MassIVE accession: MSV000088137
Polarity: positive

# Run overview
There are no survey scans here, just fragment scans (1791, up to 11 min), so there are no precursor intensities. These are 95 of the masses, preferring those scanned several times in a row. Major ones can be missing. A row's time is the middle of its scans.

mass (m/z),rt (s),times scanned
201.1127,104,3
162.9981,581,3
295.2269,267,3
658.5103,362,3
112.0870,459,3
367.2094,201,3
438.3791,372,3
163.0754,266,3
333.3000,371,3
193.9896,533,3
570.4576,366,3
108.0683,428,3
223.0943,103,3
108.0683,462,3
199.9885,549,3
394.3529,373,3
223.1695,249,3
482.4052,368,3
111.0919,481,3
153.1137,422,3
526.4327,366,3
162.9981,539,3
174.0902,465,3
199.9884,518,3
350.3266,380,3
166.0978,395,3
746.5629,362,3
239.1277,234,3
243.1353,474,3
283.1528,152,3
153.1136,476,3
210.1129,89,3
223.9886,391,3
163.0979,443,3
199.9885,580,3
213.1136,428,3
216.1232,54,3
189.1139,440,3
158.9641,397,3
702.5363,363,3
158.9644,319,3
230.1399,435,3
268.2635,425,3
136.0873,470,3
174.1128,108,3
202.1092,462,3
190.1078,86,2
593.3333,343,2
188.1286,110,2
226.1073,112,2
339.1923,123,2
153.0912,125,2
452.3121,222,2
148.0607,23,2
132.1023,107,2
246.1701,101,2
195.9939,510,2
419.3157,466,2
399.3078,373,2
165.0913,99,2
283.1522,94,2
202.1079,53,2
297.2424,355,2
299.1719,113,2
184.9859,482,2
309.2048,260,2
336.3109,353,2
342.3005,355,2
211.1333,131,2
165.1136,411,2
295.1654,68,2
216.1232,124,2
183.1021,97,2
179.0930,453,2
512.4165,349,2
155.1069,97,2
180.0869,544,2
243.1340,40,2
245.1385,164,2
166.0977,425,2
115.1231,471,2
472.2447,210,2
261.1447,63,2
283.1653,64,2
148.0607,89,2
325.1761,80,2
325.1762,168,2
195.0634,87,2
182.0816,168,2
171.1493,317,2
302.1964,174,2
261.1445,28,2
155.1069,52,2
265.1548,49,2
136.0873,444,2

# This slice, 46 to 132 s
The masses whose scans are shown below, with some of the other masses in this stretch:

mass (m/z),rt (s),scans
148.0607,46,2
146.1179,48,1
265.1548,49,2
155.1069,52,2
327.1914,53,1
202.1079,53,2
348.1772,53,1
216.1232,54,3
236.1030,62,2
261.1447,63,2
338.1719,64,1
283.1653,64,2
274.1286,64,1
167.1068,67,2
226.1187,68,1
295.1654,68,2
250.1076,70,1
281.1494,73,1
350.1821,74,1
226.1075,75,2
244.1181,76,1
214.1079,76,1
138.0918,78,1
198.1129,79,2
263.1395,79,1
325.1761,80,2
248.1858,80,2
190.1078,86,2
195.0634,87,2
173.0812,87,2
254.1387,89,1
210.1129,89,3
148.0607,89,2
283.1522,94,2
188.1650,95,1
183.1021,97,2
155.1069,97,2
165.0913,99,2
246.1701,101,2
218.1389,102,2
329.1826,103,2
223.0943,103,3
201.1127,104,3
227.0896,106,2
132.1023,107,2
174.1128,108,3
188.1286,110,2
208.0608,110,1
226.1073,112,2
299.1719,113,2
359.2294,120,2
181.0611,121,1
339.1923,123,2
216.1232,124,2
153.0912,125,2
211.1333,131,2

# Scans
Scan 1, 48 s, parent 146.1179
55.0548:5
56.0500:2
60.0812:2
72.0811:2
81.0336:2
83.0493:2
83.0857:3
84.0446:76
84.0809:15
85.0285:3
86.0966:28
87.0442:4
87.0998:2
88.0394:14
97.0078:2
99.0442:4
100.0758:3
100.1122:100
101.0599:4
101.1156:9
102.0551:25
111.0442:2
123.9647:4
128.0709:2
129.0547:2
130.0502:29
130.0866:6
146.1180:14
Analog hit: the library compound | CC(O)CNC(C)C(=O)O | [M+H]+ | delta -1.9793 | +CH2 -O. Ion C7H16NO2+, neutral C7H15NO2. The formula is firmer than the structure.
Fragment ions:
  72.0811: C4H10N+ (loss of C3H6O2)
  84.0446: C4H6NO+
  84.0809: C5H10N+ (loss of C2H6O2)
  86.0966: C5H12N+ (loss of C2H4O2)
  100.0758: C5H10NO+ (loss of C2H6O)
  100.1122: C6H14N+ (loss of CH2O2)
  102.0551: C4H8NO2+ (loss of C3H8)
  130.0866: C6H12NO2+ (loss of CH4)
  146.1180: C7H16NO2+ precursor

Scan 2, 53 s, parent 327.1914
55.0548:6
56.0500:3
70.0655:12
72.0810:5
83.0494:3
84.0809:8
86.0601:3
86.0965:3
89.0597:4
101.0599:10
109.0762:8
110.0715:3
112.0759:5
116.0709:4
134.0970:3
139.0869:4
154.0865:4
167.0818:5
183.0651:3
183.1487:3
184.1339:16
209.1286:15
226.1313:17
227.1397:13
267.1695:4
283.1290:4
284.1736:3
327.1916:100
C16H27N2O5+; most likely C16H26N2O5 as [M+H]+. No structure assigned. (p = 0.83).
Fragment ions:
  55.0548: C4H7+
  56.0500: C3H6N+
  70.0655: C4H8N+
  72.0810: C4H10N+
  83.0494: C5H7O+
  84.0809: C5H10N+
  86.0601: C4H8NO+
  86.0965: C5H12N+
  89.0597: C4H9O2+
  101.0599: C5H9O2+
  109.0762: C6H9N2+
  112.0759: C6H10NO+
  116.0709: C5H10NO2+
  134.0970: C9H12N+
  139.0869: C7H11N2O+
  154.0865: C8H12NO2+
  167.0818: C8H11N2O2+
  183.0651: C9H11O4+
  183.1487: C10H19N2O+
  184.1339: C10H18NO2+
  209.1286: C11H17N2O2+
  226.1313: C11H18N2O3+•
  227.1397: C11H19N2O3+
  283.1290: C13H19N2O5+ (loss of C3H8)
  284.1736: C14H24N2O4+•
  327.1916: C16H27N2O5+ precursor

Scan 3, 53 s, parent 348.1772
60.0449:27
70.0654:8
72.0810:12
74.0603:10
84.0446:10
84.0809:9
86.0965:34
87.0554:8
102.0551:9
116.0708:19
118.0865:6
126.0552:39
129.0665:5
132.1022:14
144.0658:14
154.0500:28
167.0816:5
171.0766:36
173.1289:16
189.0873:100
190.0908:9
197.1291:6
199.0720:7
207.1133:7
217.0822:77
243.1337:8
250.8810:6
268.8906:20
C14H26N3O7+; most likely C14H25N3O7 as [M+H]+. No structure assigned. (p = 0.96).
Fragment ions:
  60.0449: C2H6NO+
  70.0654: C4H8N+
  72.0810: C4H10N+
  74.0603: C3H8NO+
  84.0446: C4H6NO+
  84.0809: C5H10N+
  86.0965: C5H12N+
  87.0554: C3H7N2O+
  102.0551: C4H8NO2+
  116.0708: C5H10NO2+
  118.0865: C5H12NO2+
  126.0552: C6H8NO2+
  129.0665: C5H9N2O2+
  132.1022: C6H14NO2+
  144.0658: C6H10NO3+
  154.0500: C7H8NO3+
  167.0816: C8H11N2O2+
  171.0766: C7H11N2O3+
  173.1289: C8H17N2O2+
  189.0873: C7H13N2O4+
  197.1291: C10H17N2O2+
  199.0720: C8H11N2O4+
  207.1133: C11H15N2O2+
  217.0822: C8H13N2O5+
  243.1337: C11H19N2O4+
Ranked candidates for C14H25N3O7 [M+H]+:
  Ser-Glu-Leu, CC(C)CC(NC(=O)C(CCC(=O)O)NC(=O)C(N)CO)C(=O)O, p=0.24
  Ser-Glu-Ile, CCC(C)C(NC(=O)C(CCC(=O)O)NC(=O)C(N)CO)C(=O)O, p=0.07
  none of these, p=0.69

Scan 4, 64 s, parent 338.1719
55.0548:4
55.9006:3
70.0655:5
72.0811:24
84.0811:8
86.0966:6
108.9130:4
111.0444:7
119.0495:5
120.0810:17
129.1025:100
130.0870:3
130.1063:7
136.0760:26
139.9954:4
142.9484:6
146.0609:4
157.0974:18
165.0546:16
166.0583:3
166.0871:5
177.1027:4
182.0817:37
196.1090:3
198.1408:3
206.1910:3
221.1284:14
C16H24N3O5+; most likely C16H23N3O5 as [M+H]+. No structure assigned. (p = 0.98).
Fragment ions:
  55.0548: C4H7+
  70.0655: C4H8N+
  72.0811: C4H10N+
  84.0811: C5H10N+
  86.0966: C5H12N+
  111.0444: C6H7O2+
  119.0495: C8H7O+
  120.0810: C8H10N+
  129.1025: C6H13N2O+
  136.0760: C8H10NO+
  157.0974: C7H13N2O2+
  165.0546: C9H9O3+
  166.0871: C9H12NO2+
  182.0817: C9H12NO3+
  221.1284: C12H17N2O2+
Ranked candidates for C16H23N3O5 [M+H]+:
  Gly-Val-Tyr, CC(C)C(NC(=O)CN)C(=O)NC(Cc1ccc(O)cc1)C(=O)O, p=0.19
  Val-Gly-Tyr, CC(C)C(N)C(=O)NCC(=O)NC(Cc1ccc(O)cc1)C(=O)O, p=0.04
  none of these, p=0.77

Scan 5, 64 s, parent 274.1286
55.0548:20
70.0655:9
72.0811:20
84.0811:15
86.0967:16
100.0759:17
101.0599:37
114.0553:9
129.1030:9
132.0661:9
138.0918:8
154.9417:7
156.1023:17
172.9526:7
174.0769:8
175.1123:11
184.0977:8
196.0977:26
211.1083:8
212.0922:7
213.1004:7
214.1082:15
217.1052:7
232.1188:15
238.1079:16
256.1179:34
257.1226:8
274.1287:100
Composition C12H20NO6+; not identified further. (p = 0.99).
Fragment ions:
  55.0548: C4H7+
  70.0655: C4H8N+
  72.0811: C4H10N+
  84.0811: C5H10N+
  86.0967: C5H12N+
  100.0759: C5H10NO+
  101.0599: C5H9O2+
  114.0553: C5H8NO2+
  132.0661: C5H10NO3+
  138.0918: C8H12NO+
  156.1023: C8H14NO2+
  174.0769: C7H12NO4+
  184.0977: C9H14NO3+ (loss of C3H6O3)
  196.0977: C10H14NO3+ (loss of C2H6O3)
  212.0922: C10H14NO4+ (loss of C2H6O2)
  213.1004: C10H15NO4+•
  214.1082: C10H16NO4+ (loss of C2H4O2)
  232.1188: C10H18NO5+ (loss of C2H2O)
  238.1079: C12H16NO4+ (loss of 2 H2O)
  256.1179: C12H18NO5+ (loss of H2O)
  274.1287: C12H20NO6+ precursor

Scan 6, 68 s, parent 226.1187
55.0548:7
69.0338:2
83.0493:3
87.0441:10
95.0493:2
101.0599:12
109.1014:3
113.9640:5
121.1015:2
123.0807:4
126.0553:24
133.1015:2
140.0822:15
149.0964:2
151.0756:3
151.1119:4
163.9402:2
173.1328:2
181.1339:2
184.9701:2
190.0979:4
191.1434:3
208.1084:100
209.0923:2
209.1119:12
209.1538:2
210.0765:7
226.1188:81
C10H16N3O3+; most likely C10H15N3O3 as [M+H]+. No structure assigned. (p = 0.93).
Fragment ions:
  55.0548: C4H7+
  87.0441: C4H7O2+
  101.0599: C5H9O2+
  123.0807: C8H11O+
  126.0553: C6H8NO2+
  140.0822: C6H10N3O+ (loss of C4H6O2)
  190.0979: C10H12N3O+ (loss of 2 H2O)
  208.1084: C10H14N3O2+ (loss of H2O)
  226.1188: C10H16N3O3+ precursor

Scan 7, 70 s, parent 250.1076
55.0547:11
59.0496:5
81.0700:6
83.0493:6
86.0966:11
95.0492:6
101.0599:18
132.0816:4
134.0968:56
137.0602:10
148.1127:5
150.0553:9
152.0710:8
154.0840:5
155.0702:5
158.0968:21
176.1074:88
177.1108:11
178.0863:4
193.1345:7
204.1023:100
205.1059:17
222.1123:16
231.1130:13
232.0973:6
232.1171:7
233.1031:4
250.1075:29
Composition C13H16NO4+; not identified further. (p = 1.00).
Fragment ions:
  55.0547: C4H7+
  59.0496: C3H7O+
  81.0700: C6H9+
  83.0493: C5H7O+
  86.0966: C5H12N+
  95.0492: C6H7O+
  101.0599: C5H9O2+
  132.0816: C9H10N+
  134.0968: C9H12N+
  137.0602: C8H9O2+
  148.1127: C10H14N+
  150.0553: C8H8NO2+
  152.0710: C8H10NO2+ (loss of C5H6O2)
  155.0702: C8H11O3+ (loss of C5H5NO)
  158.0968: C11H12N+ (loss of C2H4O4)
  176.1074: C11H14NO+ (loss of C2H2O3)
  178.0863: C10H12NO2+ (loss of C3H4O2)
  204.1023: C12H14NO2+ (loss of CH2O2)
  222.1123: C12H16NO3+ (loss of CO)
  232.0973: C13H14NO3+ (loss of H2O)
  250.1075: C13H16NO4+ precursor

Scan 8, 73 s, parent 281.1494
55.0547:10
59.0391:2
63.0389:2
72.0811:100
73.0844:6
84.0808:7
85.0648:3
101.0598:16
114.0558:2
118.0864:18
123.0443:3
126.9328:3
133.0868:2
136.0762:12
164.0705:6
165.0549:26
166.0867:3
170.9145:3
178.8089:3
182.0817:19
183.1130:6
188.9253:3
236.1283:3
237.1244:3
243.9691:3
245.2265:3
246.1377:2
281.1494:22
C14H20N2O4, [M+H]+: Val-Tyr or an isomer (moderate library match). CC(C)C(N)C(=O)NC(Cc1ccc(O)cc1)C(=O)O. Class: Organic acids and derivatives > Carboxylic acids and derivatives.
Fragment ions:
  55.0547: C4H7+
  72.0811: C4H10N+
  123.0443: C7H7O2+
  136.0762: C8H10NO+
  165.0549: C9H9O3+
  182.0817: C9H12NO3+ (loss of C5H9NO)
  281.1494: C14H21N2O4+ precursor

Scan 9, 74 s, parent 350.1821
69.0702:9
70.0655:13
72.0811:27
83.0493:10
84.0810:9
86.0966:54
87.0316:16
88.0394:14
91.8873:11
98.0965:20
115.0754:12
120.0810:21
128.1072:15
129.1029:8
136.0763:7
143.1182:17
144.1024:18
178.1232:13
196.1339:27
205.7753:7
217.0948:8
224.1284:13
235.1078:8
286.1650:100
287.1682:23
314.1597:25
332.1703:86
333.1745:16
Ion formula probably C15H28NO8+. (p = 0.83).
Fragment ions:
  69.0702: C5H9+
  70.0655: C4H8N+
  72.0811: C4H10N+
  83.0493: C5H7O+
  84.0810: C5H10N+
  86.0966: C5H12N+
  88.0394: C3H6NO2+
  98.0965: C6H12N+
  115.0754: C6H11O2+
  120.0810: C8H10N+
  128.1072: C7H14NO+
  136.0763: C8H10NO+
  144.1024: C7H14NO2+
  178.1232: C11H16NO+
  196.1339: C11H18NO2+
  224.1284: C12H18NO3+
  286.1650: C14H24NO5+ (loss of CH2O2 + H2O)
  314.1597: C15H24NO6+ (loss of 2 H2O)
  332.1703: C15H26NO7+ (loss of H2O)

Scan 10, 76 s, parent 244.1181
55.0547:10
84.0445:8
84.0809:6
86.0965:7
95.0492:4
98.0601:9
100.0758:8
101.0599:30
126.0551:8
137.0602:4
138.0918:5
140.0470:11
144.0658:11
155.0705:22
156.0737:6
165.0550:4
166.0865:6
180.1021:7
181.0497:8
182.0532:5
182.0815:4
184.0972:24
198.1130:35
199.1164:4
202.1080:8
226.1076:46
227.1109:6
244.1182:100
Composition C11H18NO5+; not identified further. (p = 0.99).
Fragment ions:
  55.0547: C4H7+
  84.0445: C4H6NO+
  84.0809: C5H10N+
  86.0965: C5H12N+
  95.0492: C6H7O+
  98.0601: C5H8NO+
  100.0758: C5H10NO+
  101.0599: C5H9O2+
  126.0551: C6H8NO2+
  137.0602: C8H9O2+
  138.0918: C8H12NO+
  140.0470: C7H8O3+•
  144.0658: C6H10NO3+
  155.0705: C8H11O3+ (loss of C3H7NO2)
  165.0550: C9H9O3+
  166.0865: C9H12NO2+ (loss of C2H6O3)
  180.1021: C10H14NO2+ (loss of CH2O2 + H2O)
  181.0497: C9H9O4+
  182.0815: C9H12NO3+ (loss of C2H6O2)
  184.0972: C9H14NO3+ (loss of C2H4O2)
  198.1130: C10H16NO3+ (loss of CH2O2)
  202.1080: C9H16NO4+ (loss of C2H2O)
  226.1076: C11H16NO4+ (loss of H2O)
  244.1182: C11H18NO5+ precursor
Ranked candidates for C11H17NO5 [M+H]+:
  CC(C)C(NC(=O)CC=CCC(=O)O)C(=O)O (in silico), p=0.07
  2-(cyclobutanecarbonylamino)hexanedioic acid, O=C(O)CCCC(NC(=O)C1CCC1)C(=O)O, p=0.05
  none of these, p=0.88

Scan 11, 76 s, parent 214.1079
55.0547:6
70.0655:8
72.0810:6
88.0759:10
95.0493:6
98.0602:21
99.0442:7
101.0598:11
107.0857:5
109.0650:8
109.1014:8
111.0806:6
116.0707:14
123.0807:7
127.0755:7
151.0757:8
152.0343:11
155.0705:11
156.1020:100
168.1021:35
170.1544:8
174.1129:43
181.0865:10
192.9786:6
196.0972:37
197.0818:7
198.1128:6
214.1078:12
Composition C10H16NO4+; not identified further. (p = 1.00).
Fragment ions:
  55.0547: C4H7+
  70.0655: C4H8N+
  72.0810: C4H10N+
  88.0759: C4H10NO+
  95.0493: C6H7O+
  98.0602: C5H8NO+
  99.0442: C5H7O2+
  101.0598: C5H9O2+
  107.0857: C8H11+
  109.0650: C7H9O+
  109.1014: C8H13+
  111.0806: C7H11O+
  116.0707: C5H10NO2+ (loss of C5H6O2)
  123.0807: C8H11O+ (loss of C2H5NO3)
  127.0755: C7H11O2+ (loss of C3H5NO2)
  151.0757: C9H11O2+ (loss of CH5NO2)
  152.0343: C7H6NO3+
  155.0705: C8H11O3+ (loss of C2H5NO)
  156.1020: C8H14NO2+ (loss of C2H2O2)
  168.1021: C9H14NO2+ (loss of CH2O2)
  196.0972: C10H14NO3+ (loss of H2O)
  197.0818: C10H13O4+ (loss of NH3)
  214.1078: C10H16NO4+ precursor

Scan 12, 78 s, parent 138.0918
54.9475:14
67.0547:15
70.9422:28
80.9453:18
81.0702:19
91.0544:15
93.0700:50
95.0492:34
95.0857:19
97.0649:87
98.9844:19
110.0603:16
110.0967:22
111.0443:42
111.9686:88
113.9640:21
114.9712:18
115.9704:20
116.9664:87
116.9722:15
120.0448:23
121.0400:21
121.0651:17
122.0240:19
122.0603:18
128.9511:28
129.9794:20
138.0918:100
Ion formula probably C8H12NO+. This ion alone may not settle the call.

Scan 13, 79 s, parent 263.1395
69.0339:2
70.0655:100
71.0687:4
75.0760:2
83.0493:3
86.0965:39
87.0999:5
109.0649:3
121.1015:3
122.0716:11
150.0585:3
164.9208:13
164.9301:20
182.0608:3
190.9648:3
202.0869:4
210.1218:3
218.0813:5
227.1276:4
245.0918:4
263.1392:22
C14H19N2O3+; most likely C14H18N2O3 as [M+H]+. No structure assigned. (p = 0.95).
Fragment ions:
  70.0655: C4H8N+
  86.0965: C5H12N+
  202.0869: C12H12NO2+ (loss of C2H7NO)
  218.0813: C12H12NO3+ (loss of C2H7N)
  263.1392: C14H19N2O3+ precursor
Ranked candidates for C14H18N2O3 [M+H]+:
  Prolylyphenylalanine, O=C(O)C(Cc1ccccc1)NC(=O)C1CCCN1, p=0.45
  none of these, p=0.55

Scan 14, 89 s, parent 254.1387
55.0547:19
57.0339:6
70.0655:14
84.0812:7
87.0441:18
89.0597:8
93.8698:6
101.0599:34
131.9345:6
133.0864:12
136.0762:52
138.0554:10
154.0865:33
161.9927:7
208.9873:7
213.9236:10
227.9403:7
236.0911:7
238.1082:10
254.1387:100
Composition C13H20NO4+; not identified further. (p = 0.96).
Fragment ions:
  55.0547: C4H7+
  57.0339: C3H5O+
  70.0655: C4H8N+
  84.0812: C5H10N+
  87.0441: C4H7O2+
  89.0597: C4H9O2+
  101.0599: C5H9O2+
  133.0864: C6H13O3+
  136.0762: C8H10NO+
  138.0554: C7H8NO2+
  154.0865: C8H12NO2+
  238.1082: C12H16NO4+ (loss of CH4)
  254.1387: C13H20NO4+ precursor

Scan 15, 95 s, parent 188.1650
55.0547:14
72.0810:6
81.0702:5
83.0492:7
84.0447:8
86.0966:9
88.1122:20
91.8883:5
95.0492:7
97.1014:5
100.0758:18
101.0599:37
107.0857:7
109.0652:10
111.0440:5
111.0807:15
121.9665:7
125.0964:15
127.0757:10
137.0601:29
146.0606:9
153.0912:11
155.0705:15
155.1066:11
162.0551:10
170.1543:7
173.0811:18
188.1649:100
C10H22NO2+; most likely C10H21NO2 as [M+H]+. No structure assigned. (p = 0.95).
Fragment ions:
  55.0547: C4H7+
  72.0810: C4H10N+
  81.0702: C6H9+
  83.0492: C5H7O+
  84.0447: C4H6NO+
  86.0966: C5H12N+
  88.1122: C5H14N+
  95.0492: C6H7O+
  97.1014: C7H13+ (loss of C3H9NO2)
  100.0758: C5H10NO+ (loss of C5H12O)
  101.0599: C5H9O2+ (loss of C5H13N)
  107.0857: C8H11+
  111.0807: C7H11O+
  125.0964: C8H13O+
  170.1543: C10H20NO+ (loss of H2O)
  188.1649: C10H22NO2+ precursor
Ranked candidates for C10H21NO2 [M+H]+:
  5-(3-methylbutylamino)pentanoic acid, CC(C)CCNCCCCC(=O)O, p=0.06
  5-(pentylamino)pentanoic acid, CCCCCNCCCCC(=O)O, p=0.04
  none of these, p=0.90

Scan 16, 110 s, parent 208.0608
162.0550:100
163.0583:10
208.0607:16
C10H10NO4+; most likely C10H9NO4 as [M+H]+. No structure assigned. (p = 0.94).
Fragment ions:
  162.0550: C9H8NO2+ (loss of CH2O2)
  208.0607: C10H10NO4+ precursor

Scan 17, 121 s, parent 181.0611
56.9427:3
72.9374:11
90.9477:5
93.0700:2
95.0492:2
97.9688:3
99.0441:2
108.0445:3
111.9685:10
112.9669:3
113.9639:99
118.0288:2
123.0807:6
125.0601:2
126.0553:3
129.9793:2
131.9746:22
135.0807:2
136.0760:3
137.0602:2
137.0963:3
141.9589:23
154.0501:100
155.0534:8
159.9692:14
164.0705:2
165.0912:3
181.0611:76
C8H9N2O3+; most likely C8H8N2O3 as [M+H]+. No structure assigned.

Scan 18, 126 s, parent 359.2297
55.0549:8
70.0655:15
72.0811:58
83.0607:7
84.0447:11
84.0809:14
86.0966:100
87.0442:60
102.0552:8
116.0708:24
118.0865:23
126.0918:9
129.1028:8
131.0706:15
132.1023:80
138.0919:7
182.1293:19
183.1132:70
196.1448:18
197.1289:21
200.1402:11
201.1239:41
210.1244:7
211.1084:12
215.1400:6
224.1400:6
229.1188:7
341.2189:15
C16H31N4O5+; most likely C16H30N4O5 as [M+H]+. No structure assigned. (p = 0.99).
Fragment ions:
  55.0549: C4H7+
  70.0655: C4H8N+
  72.0811: C4H10N+
  83.0607: C4H7N2+
  84.0447: C4H6NO+
  84.0809: C5H10N+
  86.0966: C5H12N+
  87.0442: C4H7O2+
  102.0552: C4H8NO2+
  116.0708: C5H10NO2+
  118.0865: C5H12NO2+
  126.0918: C7H12NO+
  129.1028: C6H13N2O+
  131.0706: C6H11O3+
  132.1023: C6H14NO2+
  138.0919: C8H12NO+
  182.1293: C9H16N3O+
  183.1132: C9H15N2O2+
  196.1448: C10H18N3O+
  197.1289: C10H17N2O2+
  200.1402: C9H18N3O2+
  201.1239: C9H17N2O3+
  210.1244: C10H16N3O2+
  211.1084: C10H15N2O3+
  215.1400: C10H19N2O3+
  224.1400: C11H18N3O2+
  229.1188: C10H17N2O4+
  341.2189: C16H29N4O4+ (loss of H2O)

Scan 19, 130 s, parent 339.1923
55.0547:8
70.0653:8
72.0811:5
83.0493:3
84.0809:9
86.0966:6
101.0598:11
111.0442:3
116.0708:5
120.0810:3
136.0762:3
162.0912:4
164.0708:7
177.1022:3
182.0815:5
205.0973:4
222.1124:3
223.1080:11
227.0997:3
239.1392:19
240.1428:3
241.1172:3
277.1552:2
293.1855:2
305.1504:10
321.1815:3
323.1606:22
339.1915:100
Ion formula probably C17H27N2O5+. (p = 0.80).
Fragment ions:
  55.0547: C4H7+
  70.0653: C4H8N+
  72.0811: C4H10N+
  83.0493: C5H7O+
  84.0809: C5H10N+
  86.0966: C5H12N+
  101.0598: C5H9O2+
  111.0442: C6H7O2+
  116.0708: C5H10NO2+
  120.0810: C8H10N+
  136.0762: C8H10NO+
  162.0912: C10H12NO+
  164.0708: C9H10NO2+
  177.1022: C10H13N2O+
  182.0815: C9H12NO3+
  205.0973: C11H13N2O2+
  222.1124: C12H16NO3+
  223.1080: C11H15N2O3+
  239.1392: C12H19N2O3+
  277.1552: C15H21N2O3+ (loss of C2H6O2)
  293.1855: C16H25N2O3+ (loss of CH2O2)
  305.1504: C16H21N2O4+
  321.1815: C17H25N2O4+ (loss of H2O)
  323.1606: C16H23N2O5+ (loss of CH4)
  339.1915: C17H27N2O5+ precursor

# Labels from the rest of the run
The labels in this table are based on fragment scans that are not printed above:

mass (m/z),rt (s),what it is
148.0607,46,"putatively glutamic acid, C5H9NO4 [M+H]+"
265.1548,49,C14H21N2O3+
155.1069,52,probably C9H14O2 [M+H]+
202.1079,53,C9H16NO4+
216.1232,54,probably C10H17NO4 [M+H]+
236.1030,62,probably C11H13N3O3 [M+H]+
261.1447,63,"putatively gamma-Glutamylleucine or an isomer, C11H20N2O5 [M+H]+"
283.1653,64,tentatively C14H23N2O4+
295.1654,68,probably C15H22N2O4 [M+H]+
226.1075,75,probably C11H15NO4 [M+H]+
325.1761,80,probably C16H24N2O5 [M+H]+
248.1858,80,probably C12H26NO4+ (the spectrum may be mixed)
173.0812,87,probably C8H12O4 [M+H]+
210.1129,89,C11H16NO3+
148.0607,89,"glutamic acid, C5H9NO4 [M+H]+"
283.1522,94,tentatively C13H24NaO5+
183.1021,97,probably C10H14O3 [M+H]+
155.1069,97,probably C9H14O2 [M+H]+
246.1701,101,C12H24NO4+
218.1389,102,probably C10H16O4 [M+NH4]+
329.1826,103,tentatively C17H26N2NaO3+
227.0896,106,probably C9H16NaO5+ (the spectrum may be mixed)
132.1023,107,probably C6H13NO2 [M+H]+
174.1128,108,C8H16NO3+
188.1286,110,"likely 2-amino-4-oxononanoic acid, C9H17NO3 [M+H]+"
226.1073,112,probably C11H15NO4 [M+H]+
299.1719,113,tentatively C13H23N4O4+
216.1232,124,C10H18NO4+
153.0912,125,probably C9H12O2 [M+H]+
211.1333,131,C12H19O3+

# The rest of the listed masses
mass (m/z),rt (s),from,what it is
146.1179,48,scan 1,probably C7H15NO2 [M+H]+
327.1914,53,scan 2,probably C16H26N2O5 [M+H]+
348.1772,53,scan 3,probably C14H25N3O7 [M+H]+
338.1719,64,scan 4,probably C16H23N3O5 [M+H]+
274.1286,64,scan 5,C12H20NO6+
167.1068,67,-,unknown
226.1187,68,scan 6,probably C10H15N3O3 [M+H]+
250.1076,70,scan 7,C13H16NO4+
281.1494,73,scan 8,"tentatively Val-Tyr or an isomer, C14H20N2O4 [M+H]+"
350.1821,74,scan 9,tentatively C15H28NO8+
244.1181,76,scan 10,C11H18NO5+
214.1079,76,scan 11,C10H16NO4+
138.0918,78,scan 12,tentatively C8H12NO+
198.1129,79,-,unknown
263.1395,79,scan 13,probably C14H18N2O3 [M+H]+
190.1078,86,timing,probably [M+NH4]+ of the molecule that gives 173.0812 (C8H12O4)
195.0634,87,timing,probably [M+Na]+ of the molecule that gives 173.0812 (C8H12O4)
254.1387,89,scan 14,C13H20NO4+
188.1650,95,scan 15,probably C10H21NO2 [M+H]+
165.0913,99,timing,probably [M+H-H2O]+ of the molecule that gives 183.1021 (C10H14O3)
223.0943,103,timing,probably [M+Na]+ of the molecule that gives 218.1389 (C10H16O4)
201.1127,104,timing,probably [M+H]+ of the molecule that gives 218.1389 (C10H16O4)
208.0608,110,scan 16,probably C10H9NO4 [M+H]+
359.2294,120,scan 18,probably C16H30N4O5 [M+H]+
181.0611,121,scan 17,probably C8H8N2O3 [M+H]+
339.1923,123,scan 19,tentatively C17H27N2O5+

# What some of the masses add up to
- At 87 s, 3 masses probably come from one molecule, C8H12O4: 173.0812 [M+H]+, 195.0634 [M+Na]+ and 190.1078 [M+NH4]+.
- At 97 s, 2 masses probably come from one molecule, C10H14O3: 183.1021 [M+H]+ and 165.0913 [M+H-H2O]+.
- At 102 s, 3 masses probably come from one molecule, C10H16O4: 218.1389 [M+NH4]+, 201.1127 [M+H]+ and 223.0943 [M+Na]+.